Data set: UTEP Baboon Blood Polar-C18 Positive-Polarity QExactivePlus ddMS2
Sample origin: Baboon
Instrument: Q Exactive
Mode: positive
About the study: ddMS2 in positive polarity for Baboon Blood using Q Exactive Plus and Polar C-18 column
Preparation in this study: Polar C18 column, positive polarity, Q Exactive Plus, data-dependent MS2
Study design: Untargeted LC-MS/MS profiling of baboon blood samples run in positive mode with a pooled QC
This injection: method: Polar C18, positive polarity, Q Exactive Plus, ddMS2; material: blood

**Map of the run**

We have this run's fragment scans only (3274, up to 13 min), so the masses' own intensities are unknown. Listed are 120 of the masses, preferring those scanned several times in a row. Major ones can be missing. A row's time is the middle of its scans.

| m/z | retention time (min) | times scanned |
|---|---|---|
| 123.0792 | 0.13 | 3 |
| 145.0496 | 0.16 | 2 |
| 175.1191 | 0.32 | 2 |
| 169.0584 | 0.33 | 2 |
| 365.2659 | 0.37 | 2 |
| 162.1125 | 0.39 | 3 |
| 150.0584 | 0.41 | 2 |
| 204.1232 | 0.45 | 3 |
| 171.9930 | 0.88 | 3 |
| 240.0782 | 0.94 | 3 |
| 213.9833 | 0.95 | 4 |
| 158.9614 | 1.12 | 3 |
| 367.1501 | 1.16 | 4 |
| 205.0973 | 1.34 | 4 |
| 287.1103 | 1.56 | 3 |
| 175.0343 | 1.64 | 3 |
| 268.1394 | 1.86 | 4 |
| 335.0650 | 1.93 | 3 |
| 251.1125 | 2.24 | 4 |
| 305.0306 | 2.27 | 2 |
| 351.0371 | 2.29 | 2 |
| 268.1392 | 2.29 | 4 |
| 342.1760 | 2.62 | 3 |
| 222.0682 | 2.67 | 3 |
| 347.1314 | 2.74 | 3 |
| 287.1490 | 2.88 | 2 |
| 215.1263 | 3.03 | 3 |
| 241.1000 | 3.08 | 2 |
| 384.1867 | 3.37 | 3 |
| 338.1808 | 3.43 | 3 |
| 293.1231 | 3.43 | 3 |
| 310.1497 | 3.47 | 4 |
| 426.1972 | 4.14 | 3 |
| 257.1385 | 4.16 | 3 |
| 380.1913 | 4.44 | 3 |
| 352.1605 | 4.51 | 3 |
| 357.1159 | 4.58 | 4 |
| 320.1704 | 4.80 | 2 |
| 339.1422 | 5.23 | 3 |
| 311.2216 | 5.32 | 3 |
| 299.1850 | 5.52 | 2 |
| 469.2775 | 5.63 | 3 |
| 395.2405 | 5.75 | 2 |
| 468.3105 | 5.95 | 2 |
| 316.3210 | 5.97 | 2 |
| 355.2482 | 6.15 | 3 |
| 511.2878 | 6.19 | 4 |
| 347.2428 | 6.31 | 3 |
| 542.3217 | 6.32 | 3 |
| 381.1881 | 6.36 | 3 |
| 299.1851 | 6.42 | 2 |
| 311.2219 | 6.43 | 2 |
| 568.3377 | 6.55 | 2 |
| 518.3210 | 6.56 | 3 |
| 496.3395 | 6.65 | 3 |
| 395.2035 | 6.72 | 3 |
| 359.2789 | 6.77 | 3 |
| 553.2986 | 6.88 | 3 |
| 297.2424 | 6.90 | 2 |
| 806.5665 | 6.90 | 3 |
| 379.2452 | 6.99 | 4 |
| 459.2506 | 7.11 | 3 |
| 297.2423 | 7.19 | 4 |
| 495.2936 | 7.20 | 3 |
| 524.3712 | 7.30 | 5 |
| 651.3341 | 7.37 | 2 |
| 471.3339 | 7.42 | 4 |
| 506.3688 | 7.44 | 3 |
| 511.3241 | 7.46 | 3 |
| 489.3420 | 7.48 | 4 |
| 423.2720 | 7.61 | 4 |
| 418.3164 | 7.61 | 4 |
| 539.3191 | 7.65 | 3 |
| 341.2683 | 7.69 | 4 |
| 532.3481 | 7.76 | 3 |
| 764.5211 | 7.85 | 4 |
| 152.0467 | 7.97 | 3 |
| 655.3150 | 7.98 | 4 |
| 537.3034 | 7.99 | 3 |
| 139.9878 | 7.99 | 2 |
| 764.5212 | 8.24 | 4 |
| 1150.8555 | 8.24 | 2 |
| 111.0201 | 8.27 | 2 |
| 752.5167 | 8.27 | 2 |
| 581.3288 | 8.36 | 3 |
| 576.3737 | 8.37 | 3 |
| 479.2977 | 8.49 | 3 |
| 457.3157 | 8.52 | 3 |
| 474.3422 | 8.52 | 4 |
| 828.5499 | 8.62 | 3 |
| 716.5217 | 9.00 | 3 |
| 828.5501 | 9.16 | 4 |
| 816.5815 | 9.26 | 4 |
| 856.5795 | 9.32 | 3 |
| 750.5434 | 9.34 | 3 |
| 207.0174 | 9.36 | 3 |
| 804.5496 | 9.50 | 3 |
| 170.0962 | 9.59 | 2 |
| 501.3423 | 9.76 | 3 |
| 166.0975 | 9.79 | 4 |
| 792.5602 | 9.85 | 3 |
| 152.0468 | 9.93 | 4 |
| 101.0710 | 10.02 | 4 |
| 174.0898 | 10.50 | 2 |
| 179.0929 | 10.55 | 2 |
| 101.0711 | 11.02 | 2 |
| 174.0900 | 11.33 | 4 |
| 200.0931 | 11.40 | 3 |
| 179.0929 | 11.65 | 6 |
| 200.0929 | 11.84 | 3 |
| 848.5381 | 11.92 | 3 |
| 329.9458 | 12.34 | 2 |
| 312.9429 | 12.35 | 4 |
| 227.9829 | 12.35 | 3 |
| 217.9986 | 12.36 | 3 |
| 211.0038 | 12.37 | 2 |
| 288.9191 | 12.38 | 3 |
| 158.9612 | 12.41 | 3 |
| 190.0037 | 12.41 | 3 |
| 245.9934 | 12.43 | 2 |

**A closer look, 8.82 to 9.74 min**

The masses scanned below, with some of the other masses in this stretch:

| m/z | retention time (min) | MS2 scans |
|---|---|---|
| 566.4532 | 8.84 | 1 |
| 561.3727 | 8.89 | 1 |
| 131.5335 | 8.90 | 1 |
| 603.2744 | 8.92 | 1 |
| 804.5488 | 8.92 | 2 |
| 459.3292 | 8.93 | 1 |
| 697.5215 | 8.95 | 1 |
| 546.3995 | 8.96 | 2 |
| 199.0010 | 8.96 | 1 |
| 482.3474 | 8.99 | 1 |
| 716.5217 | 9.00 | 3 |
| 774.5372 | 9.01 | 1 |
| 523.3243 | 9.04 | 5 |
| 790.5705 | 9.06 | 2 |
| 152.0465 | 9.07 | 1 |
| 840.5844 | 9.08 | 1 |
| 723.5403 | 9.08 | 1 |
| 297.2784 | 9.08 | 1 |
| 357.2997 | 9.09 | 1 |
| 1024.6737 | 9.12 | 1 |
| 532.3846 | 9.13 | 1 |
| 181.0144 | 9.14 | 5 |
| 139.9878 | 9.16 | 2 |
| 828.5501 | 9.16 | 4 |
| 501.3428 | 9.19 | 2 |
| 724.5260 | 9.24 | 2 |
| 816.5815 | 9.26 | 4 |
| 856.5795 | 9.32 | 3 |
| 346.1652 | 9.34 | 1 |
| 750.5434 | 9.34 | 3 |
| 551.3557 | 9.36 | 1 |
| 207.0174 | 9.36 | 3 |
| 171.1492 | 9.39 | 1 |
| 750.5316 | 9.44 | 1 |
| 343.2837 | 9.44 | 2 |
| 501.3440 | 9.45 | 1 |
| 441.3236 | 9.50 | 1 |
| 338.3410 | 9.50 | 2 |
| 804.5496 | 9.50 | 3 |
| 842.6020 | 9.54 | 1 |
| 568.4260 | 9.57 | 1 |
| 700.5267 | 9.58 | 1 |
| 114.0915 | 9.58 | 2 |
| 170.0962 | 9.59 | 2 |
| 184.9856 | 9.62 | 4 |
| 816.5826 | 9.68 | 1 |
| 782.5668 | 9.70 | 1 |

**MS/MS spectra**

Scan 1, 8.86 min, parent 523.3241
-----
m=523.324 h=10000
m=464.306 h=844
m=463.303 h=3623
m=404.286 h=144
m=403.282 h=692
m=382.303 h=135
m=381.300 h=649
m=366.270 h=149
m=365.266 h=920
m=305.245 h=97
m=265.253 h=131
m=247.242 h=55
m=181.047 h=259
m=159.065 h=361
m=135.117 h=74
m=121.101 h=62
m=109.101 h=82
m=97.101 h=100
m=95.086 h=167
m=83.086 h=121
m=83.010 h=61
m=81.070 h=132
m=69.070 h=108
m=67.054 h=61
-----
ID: Ion C27H48NaO8+, likely [M+Na]+ of C27H48O8; structure open.
Annotated peaks:
523.324 C27H48NaO8+ (precursor)
463.303 C25H44NaO6+ (C2H4O2 lost)
403.282 C23H40NaO4+
381.300 C23H41O4+
365.266 C20H38NaO4+
181.047 C7H10NaO4+
159.065 C7H11O4+
95.086 C7H11+

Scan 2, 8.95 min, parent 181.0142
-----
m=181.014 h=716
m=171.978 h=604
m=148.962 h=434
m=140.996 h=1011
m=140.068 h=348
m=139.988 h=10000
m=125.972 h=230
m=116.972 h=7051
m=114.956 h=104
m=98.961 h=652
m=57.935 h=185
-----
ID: Reads as inorganic or metal-containing ion.

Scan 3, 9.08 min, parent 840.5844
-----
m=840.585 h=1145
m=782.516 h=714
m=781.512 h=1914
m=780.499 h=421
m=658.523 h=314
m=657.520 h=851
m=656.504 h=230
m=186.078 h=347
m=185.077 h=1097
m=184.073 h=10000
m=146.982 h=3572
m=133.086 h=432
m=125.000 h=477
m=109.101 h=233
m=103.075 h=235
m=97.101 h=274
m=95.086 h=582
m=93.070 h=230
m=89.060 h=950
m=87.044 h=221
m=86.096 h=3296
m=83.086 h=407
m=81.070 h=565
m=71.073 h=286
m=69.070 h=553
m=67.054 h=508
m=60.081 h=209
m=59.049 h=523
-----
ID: Tentative composition C48H84NNaO7P+.
Annotated peaks:
840.585 C48H84NNaO7P+ (precursor)
781.512 C45H75NaO7P+ (C3H9N lost)
146.982 C2H5NaO4P+
95.086 C7H11+
86.096 C5H12N+
83.086 C6H11+
81.070 C6H9+
69.070 C5H9+
67.054 C5H7+
59.049 C3H7O+

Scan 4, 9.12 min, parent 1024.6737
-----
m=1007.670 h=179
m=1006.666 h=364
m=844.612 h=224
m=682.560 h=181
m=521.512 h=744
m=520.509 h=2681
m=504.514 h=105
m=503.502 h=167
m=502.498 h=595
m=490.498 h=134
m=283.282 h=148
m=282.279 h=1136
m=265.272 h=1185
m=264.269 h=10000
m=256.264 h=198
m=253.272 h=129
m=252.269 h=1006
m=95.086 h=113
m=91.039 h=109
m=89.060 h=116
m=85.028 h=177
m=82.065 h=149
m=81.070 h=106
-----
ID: Ion C52H98NO18+, likely [M+H]+ of C52H97NO18; structure open.
Annotated peaks:
502.498 C34H64NO+
282.279 C18H36NO+
264.269 C18H34N+
252.269 C17H34N+
Chance of each structure for C52H97NO18 [M+H]+:
CCCCCCCCCCCCCC=CC(O)C(COC1OC(CO)C(OC2OC(CO)C(OC3OC(CO)C(O)C(O)C3O)C(O)C2O)C(O)C1O)NC(=O)CCCCCCCCCCCCCCC 29%
iGb3Cer d18:1/16:0, CCCCCCCCCCCCCC=CC(O)C(COC1OC(CO)C(OC2OC(CO)C(O)C(OC3OC(CO)C(O)C(O)C3O)C2O)C(O)C1O)NC(=O)CCCCCCCCCCCCCCC 9%
CCCCCCCCCCCCCC=CC(O)C(COC1OC(COC2OC(COC3OC(CO)C(O)C(O)C3O)C(O)C(O)C2O)C(O)C(O)C1O)NC(=O)CCCCCCCCCCCCCCC 5%
not listed 57%

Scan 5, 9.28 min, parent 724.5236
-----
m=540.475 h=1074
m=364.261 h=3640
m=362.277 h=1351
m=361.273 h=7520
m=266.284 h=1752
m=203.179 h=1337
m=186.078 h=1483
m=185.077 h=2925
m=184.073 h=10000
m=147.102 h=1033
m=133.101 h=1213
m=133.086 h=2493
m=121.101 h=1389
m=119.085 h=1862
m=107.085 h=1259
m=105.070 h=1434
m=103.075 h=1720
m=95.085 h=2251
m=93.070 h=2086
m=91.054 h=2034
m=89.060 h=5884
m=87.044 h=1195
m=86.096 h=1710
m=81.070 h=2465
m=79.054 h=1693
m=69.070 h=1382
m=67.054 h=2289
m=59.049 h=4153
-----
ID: Ion C41H75NO7P+, likely [M+H]+ of C41H74NO7P; structure open. Likely class: Glycerophospholipids. This scan alone may not settle the call.
Annotated peaks:
364.261 C18H39NO4P+
361.273 C23H37O3+
266.284 C18H36N+
203.179 C15H23+
184.073 C5H15NO4P+
147.102 C7H15O3+
133.101 C10H13+
121.101 C9H13+
119.085 C9H11+
107.085 C8H11+
105.070 C8H9+
103.075 C5H11O2+
95.085 C7H11+
93.070 C7H9+
91.054 C7H7+
87.044 C4H7O2+
86.096 C5H12N+
81.070 C6H9+
79.054 C6H7+
69.070 C5H9+
67.054 C5H7+
59.049 C3H7O+

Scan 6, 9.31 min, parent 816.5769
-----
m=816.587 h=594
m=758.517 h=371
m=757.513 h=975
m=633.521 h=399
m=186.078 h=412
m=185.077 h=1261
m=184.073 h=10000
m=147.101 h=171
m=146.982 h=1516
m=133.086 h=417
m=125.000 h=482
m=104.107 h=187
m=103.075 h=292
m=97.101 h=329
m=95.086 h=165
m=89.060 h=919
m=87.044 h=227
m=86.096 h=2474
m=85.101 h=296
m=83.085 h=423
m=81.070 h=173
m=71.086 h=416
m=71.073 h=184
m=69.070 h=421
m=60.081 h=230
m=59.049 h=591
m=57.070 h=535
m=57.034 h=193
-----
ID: Tentative composition C44H83NO10P+. This scan alone may not settle the call.
Annotated peaks:
184.073 C5H15NO4P+
125.000 C2H6O4P+
86.096 C5H12N+
83.085 C6H11+
71.086 C5H11+
69.070 C5H9+
59.049 C3H7O+
57.070 C4H9+

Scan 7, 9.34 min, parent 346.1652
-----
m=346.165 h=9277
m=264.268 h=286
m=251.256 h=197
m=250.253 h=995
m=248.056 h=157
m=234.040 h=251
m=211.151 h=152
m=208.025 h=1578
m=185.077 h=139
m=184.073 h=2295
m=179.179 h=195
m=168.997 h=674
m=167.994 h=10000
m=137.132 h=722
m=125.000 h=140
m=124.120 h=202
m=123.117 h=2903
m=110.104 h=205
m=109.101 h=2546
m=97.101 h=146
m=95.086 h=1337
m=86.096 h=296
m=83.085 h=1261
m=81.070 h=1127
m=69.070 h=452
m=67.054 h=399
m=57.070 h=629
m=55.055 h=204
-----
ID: Tentative composition C19H24NO5+. The call may need more than this one scan.
Annotated peaks:
346.165 C19H24NO5+ (precursor)
208.025 C9H6NO5+
137.132 C10H17+
123.117 C9H15+
109.101 C8H13+
95.086 C7H11+
83.085 C6H11+
81.070 C6H9+
69.070 C5H9+
57.070 C4H9+

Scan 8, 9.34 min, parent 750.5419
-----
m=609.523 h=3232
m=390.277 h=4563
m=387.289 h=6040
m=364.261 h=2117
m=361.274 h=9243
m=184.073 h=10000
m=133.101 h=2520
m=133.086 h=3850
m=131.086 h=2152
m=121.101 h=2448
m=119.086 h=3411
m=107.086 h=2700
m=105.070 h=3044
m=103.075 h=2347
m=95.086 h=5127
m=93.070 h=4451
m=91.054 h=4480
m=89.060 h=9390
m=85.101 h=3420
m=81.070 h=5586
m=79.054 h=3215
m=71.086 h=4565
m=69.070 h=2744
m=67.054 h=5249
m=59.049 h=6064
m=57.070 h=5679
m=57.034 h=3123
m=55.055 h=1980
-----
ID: Tentative composition C43H77NO7P+. This scan alone may not settle the call.
Annotated peaks:
609.523 C41H69O3+
390.277 C20H41NO4P+
387.289 C25H39O3+
364.261 C18H39NO4P+
361.274 C23H37O3+
184.073 C5H15NO4P+
133.101 C10H13+
131.086 C10H11+
121.101 C9H13+
119.086 C9H11+
107.086 C8H11+
105.070 C8H9+
103.075 C5H11O2+
95.086 C7H11+
93.070 C7H9+
91.054 C7H7+
85.101 C6H13+
81.070 C6H9+
79.054 C6H7+
71.086 C5H11+
69.070 C5H9+
67.054 C5H7+
59.049 C3H7O+
57.070 C4H9+
57.034 C3H5O+
55.055 C4H7+

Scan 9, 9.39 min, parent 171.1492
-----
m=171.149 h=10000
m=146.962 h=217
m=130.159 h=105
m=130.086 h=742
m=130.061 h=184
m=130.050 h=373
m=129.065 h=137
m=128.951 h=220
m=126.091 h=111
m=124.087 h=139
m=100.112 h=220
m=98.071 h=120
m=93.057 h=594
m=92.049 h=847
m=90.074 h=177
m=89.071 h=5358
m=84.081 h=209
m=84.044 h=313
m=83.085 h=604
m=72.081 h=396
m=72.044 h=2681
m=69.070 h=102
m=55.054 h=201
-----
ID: Ion C9H19N2O+, likely [M+H]+ of C9H18N2O; structure open.
Annotated peaks:
171.149 C9H19N2O+ (precursor)
100.112 C6H14N+ (C3H5NO lost)
93.057 C6H7N+•
92.049 C6H6N+
89.071 C3H9N2O+ (C6H10 lost)
84.044 C4H6NO+ (C5H13N lost)
83.085 C6H11+ (C3H8N2O lost)
72.081 C4H10N+ (C5H9NO lost)
72.044 C3H6NO+ (C6H13N lost)
Chance of each structure for C9H18N2O [M+H]+:
3-Cyclohexyl-1,1-dimethylurea, CN(C)C(=O)NC1CCCCC1 35%
not listed 65%

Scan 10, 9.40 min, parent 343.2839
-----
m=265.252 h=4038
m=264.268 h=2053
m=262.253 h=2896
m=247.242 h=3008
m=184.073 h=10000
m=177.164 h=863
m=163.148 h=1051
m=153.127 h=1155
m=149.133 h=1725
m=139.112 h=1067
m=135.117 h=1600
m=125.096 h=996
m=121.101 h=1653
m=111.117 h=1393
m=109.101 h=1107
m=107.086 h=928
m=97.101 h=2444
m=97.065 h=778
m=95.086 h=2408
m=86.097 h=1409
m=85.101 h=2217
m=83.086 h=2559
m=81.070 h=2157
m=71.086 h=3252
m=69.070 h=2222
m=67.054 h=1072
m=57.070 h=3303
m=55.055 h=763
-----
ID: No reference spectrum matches. No formula scored well. Small ions: 153.127 C10H17O+, 139.112 C9H15O+, 135.117 C10H15+, 121.101 C9H13+, 111.117 C8H15+, 109.101 C8H13+, 107.086 C8H11+, 97.101 C7H13+, 97.065 C6H9O+, 95.086 C7H11+, 86.097 C5H12N+, 85.101 C6H13+, 83.086 C6H11+, 81.070 C6H9+, 71.086 C5H11+, 69.070 C5H9+, 67.054 C5H7+, 57.070 C4H9+, 55.055 C4H7+.

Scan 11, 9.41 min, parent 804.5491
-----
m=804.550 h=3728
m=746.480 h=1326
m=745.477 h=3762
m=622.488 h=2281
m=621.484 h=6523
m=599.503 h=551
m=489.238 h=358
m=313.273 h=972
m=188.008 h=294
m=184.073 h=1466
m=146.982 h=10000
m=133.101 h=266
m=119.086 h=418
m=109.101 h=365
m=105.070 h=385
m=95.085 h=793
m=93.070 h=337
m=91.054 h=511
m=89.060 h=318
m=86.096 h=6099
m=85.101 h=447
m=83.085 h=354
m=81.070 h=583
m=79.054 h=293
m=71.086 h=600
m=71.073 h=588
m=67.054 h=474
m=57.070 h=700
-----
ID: A weak lead: PC 36:4, C44H80NO8P, [M+Na]+.
Annotated peaks:
804.550 C44H80NNaO8P+ (precursor)
745.477 C41H71NaO8P+ (C3H9N lost)
313.273 C19H37O3+
146.982 C2H5NaO4P+
119.086 C9H11+
95.085 C7H11+
91.054 C7H7+
86.096 C5H12N+
85.101 C6H13+
81.070 C6H9+
71.086 C5H11+
67.054 C5H7+
57.070 C4H9+

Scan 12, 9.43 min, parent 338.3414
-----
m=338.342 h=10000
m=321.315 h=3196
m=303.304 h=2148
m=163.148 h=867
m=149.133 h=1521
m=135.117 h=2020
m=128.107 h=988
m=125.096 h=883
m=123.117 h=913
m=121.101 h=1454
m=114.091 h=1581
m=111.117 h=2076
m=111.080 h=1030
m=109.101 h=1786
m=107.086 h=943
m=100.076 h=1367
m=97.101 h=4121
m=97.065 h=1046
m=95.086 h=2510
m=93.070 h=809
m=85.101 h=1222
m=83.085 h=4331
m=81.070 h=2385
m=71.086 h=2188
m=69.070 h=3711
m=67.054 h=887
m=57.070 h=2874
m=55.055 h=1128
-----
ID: Ion C22H44NO+, likely [M+H]+ of C22H43NO; structure open. Likely class: Fatty Acyls.
Annotated peaks:
338.342 C22H44NO+ (precursor)
321.315 C22H41O+ (NH3 lost)
303.304 C22H39+ (H2O + NH3 lost)
163.148 C12H19+
149.133 C11H17+
135.117 C10H15+
128.107 C7H14NO+
125.096 C8H13O+
123.117 C9H15+
121.101 C9H13+
114.091 C6H12NO+
111.117 C8H15+
111.080 C7H11O+
109.101 C8H13+
107.086 C8H11+
100.076 C5H10NO+
97.101 C7H13+
97.065 C6H9O+
95.086 C7H11+
93.070 C7H9+
85.101 C6H13+
83.085 C6H11+
81.070 C6H9+
71.086 C5H11+
69.070 C5H9+
67.054 C5H7+
57.070 C4H9+
55.055 C4H7+

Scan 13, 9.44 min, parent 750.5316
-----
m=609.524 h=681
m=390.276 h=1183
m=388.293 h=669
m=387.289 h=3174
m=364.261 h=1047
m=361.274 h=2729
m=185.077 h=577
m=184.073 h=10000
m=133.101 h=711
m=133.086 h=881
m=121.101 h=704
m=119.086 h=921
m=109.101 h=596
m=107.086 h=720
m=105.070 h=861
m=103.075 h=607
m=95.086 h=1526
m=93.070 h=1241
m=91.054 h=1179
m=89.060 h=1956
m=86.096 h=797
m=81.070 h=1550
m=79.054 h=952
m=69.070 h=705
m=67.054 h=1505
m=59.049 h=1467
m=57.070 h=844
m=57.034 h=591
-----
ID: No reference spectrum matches. Candidate ion formulas, none certain: C46H72NO7+ 0.23. Small ions: 133.101 C10H13+, 133.086 C6H13O3+, 121.101 C9H13+, 119.086 C9H11+, 109.101 C8H13+, 107.086 C8H11+, 105.070 C8H9+, 103.075 C5H11O2+, 95.086 C7H11+, 93.070 C7H9+, 91.054 C7H7+, 89.060 C4H9O2+, 86.096 C5H12N+, 81.070 C6H9+, 79.054 C6H7+, 69.070 C5H9+, 67.054 C5H7+, 59.049 C3H7O+, 57.070 C4H9+, 57.034 C3H5O+. Often a marker: 89.060 (polyethylene glycol unit); isomers are possible.

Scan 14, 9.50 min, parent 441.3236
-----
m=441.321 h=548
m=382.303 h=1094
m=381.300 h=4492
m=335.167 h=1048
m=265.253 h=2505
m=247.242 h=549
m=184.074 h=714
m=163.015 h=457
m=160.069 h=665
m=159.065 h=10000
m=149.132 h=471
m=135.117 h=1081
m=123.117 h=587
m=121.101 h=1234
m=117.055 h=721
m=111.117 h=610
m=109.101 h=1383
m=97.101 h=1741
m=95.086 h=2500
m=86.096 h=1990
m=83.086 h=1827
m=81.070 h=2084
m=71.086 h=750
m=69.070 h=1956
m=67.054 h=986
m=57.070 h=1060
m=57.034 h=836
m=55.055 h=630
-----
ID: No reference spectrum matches. No formula scored well. Small ions: 159.065 C7H11O4+, 135.117 C10H15+, 123.117 C9H15+, 121.101 C9H13+, 117.055 C5H9O3+, 111.117 C8H15+, 109.101 C8H13+, 97.101 C7H13+, 95.086 C7H11+, 86.096 C5H12N+, 83.086 C6H11+, 81.070 C6H9+, 71.086 C5H11+, 69.070 C5H9+, 67.054 C5H7+, 57.070 C4H9+, 57.034 C3H5O+, 55.055 C4H7+.

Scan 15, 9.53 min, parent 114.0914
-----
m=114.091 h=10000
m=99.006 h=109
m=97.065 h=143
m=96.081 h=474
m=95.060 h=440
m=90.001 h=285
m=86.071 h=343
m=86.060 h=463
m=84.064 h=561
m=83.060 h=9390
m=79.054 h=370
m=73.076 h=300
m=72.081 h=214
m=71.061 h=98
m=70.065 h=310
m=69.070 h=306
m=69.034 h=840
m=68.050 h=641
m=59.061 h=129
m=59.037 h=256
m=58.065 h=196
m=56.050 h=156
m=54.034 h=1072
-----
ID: Composition C6H12NO+; not identified further.

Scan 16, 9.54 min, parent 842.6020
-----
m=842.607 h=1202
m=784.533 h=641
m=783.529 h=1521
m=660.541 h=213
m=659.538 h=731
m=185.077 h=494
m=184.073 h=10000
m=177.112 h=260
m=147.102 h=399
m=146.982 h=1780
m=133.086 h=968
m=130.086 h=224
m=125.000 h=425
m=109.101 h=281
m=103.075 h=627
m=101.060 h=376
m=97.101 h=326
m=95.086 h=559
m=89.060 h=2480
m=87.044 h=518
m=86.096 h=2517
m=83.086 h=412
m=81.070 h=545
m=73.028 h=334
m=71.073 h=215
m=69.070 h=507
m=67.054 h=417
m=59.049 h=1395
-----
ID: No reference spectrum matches. No formula scored well. Losses from the precursor: C3H9N to 783.529. Small ions: 133.086 C6H13O3+, 103.075 C5H11O2+, 95.086 C7H11+, 89.060 C4H9O2+, 87.044 C4H7O2+, 86.096 C5H12N+, 81.070 C6H9+, 69.070 C5H9+, 59.049 C3H7O+. Often a marker: 89.060 (polyethylene glycol unit); isomers are possible.

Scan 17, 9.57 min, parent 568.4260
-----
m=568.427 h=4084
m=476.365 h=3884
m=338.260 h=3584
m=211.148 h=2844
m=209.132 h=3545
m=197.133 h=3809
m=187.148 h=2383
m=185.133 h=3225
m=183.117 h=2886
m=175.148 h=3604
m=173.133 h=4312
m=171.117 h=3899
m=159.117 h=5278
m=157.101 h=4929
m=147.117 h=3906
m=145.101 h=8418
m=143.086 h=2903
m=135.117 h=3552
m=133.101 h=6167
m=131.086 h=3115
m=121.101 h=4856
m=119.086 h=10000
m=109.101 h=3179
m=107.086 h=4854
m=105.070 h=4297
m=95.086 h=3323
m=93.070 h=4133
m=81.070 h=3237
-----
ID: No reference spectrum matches. Candidate ion formulas, none certain: C38H54N3O+ 0.35. Small ions: 173.133 C13H17+, 171.117 C13H15+, 159.117 C12H15+, 157.101 C12H13+, 147.117 C11H15+, 145.101 C11H13+, 143.086 C11H11+, 135.117 C10H15+, 133.101 C10H13+, 131.086 C10H11+, 121.101 C9H13+, 119.086 C9H11+, 109.101 C8H13+, 107.086 C8H11+, 105.070 C8H9+, 95.086 C7H11+, 93.070 C7H9+, 81.070 C6H9+.

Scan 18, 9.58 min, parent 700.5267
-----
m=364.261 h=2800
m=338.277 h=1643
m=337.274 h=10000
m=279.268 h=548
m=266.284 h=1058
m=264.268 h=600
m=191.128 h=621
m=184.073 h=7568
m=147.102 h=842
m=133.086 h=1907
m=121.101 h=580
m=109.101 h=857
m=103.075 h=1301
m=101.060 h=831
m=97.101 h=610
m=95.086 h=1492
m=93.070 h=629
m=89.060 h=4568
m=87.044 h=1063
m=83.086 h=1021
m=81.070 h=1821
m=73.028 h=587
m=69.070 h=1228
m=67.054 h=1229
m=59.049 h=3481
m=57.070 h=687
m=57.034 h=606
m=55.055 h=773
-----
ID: Tentative composition C39H75NO7P+.
Annotated peaks:
364.261 C18H39NO4P+
337.274 C21H37O3+
279.268 C19H35O+
266.284 C18H36N+
264.268 C18H34N+
191.128 C9H19O4+
184.073 C5H15NO4P+
147.102 C7H15O3+
121.101 C9H13+
109.101 C8H13+
103.075 C5H11O2+
101.060 C5H9O2+
97.101 C7H13+
95.086 C7H11+
93.070 C7H9+
87.044 C4H7O2+
83.086 C6H11+
81.070 C6H9+
73.028 C3H5O2+
69.070 C5H9+
67.054 C5H7+
59.049 C3H7O+
57.070 C4H9+
57.034 C3H5O+
55.055 C4H7+

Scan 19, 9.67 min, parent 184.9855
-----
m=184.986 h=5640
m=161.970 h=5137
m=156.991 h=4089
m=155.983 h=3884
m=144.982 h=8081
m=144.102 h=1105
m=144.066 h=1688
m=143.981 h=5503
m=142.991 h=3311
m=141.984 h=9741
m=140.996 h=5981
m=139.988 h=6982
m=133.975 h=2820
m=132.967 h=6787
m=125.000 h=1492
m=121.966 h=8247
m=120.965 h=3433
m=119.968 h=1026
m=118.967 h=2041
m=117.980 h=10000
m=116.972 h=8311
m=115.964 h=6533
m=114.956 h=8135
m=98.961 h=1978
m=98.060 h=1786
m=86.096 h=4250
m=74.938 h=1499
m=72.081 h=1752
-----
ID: Reads as inorganic or metal-containing ion.

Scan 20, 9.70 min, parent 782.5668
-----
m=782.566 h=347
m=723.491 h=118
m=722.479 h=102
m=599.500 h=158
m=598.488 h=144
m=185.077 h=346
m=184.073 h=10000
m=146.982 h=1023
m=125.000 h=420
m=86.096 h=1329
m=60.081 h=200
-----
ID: Tentative composition C42H82NNaO8P+. Likely class: Glycerophospholipids.
Annotated peaks:
782.566 C42H82NNaO8P+ (precursor)
146.982 C2H5NaO4P+
86.096 C5H12N+

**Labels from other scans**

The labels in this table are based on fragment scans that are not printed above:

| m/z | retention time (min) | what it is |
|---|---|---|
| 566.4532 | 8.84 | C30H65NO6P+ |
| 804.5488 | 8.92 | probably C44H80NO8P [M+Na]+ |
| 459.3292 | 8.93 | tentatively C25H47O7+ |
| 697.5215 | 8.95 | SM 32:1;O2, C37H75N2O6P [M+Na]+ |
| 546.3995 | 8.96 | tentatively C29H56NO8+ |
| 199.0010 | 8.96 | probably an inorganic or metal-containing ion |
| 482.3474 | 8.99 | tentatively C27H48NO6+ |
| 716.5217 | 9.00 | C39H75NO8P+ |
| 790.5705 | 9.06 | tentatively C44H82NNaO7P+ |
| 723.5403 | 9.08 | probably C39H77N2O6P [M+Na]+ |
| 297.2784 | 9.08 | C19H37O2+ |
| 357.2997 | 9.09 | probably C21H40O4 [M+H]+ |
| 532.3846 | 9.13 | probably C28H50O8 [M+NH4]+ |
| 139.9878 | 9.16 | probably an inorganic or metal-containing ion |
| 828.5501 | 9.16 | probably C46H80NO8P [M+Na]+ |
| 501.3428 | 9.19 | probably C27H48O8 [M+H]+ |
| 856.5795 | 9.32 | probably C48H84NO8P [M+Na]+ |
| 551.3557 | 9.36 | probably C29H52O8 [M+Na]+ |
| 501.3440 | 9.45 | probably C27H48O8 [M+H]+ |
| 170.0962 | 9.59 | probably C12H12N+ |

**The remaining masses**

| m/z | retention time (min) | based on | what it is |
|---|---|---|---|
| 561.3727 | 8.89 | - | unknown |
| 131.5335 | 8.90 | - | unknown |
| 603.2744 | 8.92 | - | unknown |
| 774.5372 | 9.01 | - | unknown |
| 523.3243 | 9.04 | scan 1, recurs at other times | probably C27H48O8 [M+Na]+ (perhaps background, or a peak's tail) |
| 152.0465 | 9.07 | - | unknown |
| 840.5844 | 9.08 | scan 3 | tentatively C48H84NNaO7P+ |
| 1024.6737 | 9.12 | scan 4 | probably C52H97NO18 [M+H]+ |
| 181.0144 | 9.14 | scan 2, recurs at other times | probably an inorganic or metal-containing ion (perhaps background, or a peak's tail) |
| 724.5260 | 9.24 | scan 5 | probably C41H74NO7P [M+H]+ |
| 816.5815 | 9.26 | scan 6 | tentatively C44H83NO10P+ |
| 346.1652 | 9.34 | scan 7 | tentatively C19H24NO5+ |
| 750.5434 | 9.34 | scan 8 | tentatively C43H77NO7P+ |
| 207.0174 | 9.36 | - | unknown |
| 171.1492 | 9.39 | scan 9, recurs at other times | probably C9H18N2O [M+H]+ (perhaps background, or a peak's tail) |
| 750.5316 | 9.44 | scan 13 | unknown |
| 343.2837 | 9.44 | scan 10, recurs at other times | unknown (perhaps background, or a peak's tail) |
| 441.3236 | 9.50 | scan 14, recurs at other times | unknown (perhaps background, or a peak's tail) |
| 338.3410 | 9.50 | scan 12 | probably C22H43NO [M+H]+ |
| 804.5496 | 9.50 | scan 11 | tentatively PC 36:4, C44H80NO8P [M+Na]+ |
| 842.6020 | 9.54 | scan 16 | unknown |
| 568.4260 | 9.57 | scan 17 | unknown |
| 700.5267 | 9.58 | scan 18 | tentatively C39H75NO7P+ |
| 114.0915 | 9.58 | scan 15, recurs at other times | probably C6H12NO+ (perhaps background, or a peak's tail) |
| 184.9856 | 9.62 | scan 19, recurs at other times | probably an inorganic or metal-containing ion (perhaps background, or a peak's tail) |
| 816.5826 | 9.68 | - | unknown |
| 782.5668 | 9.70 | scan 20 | tentatively C42H82NNaO8P+ |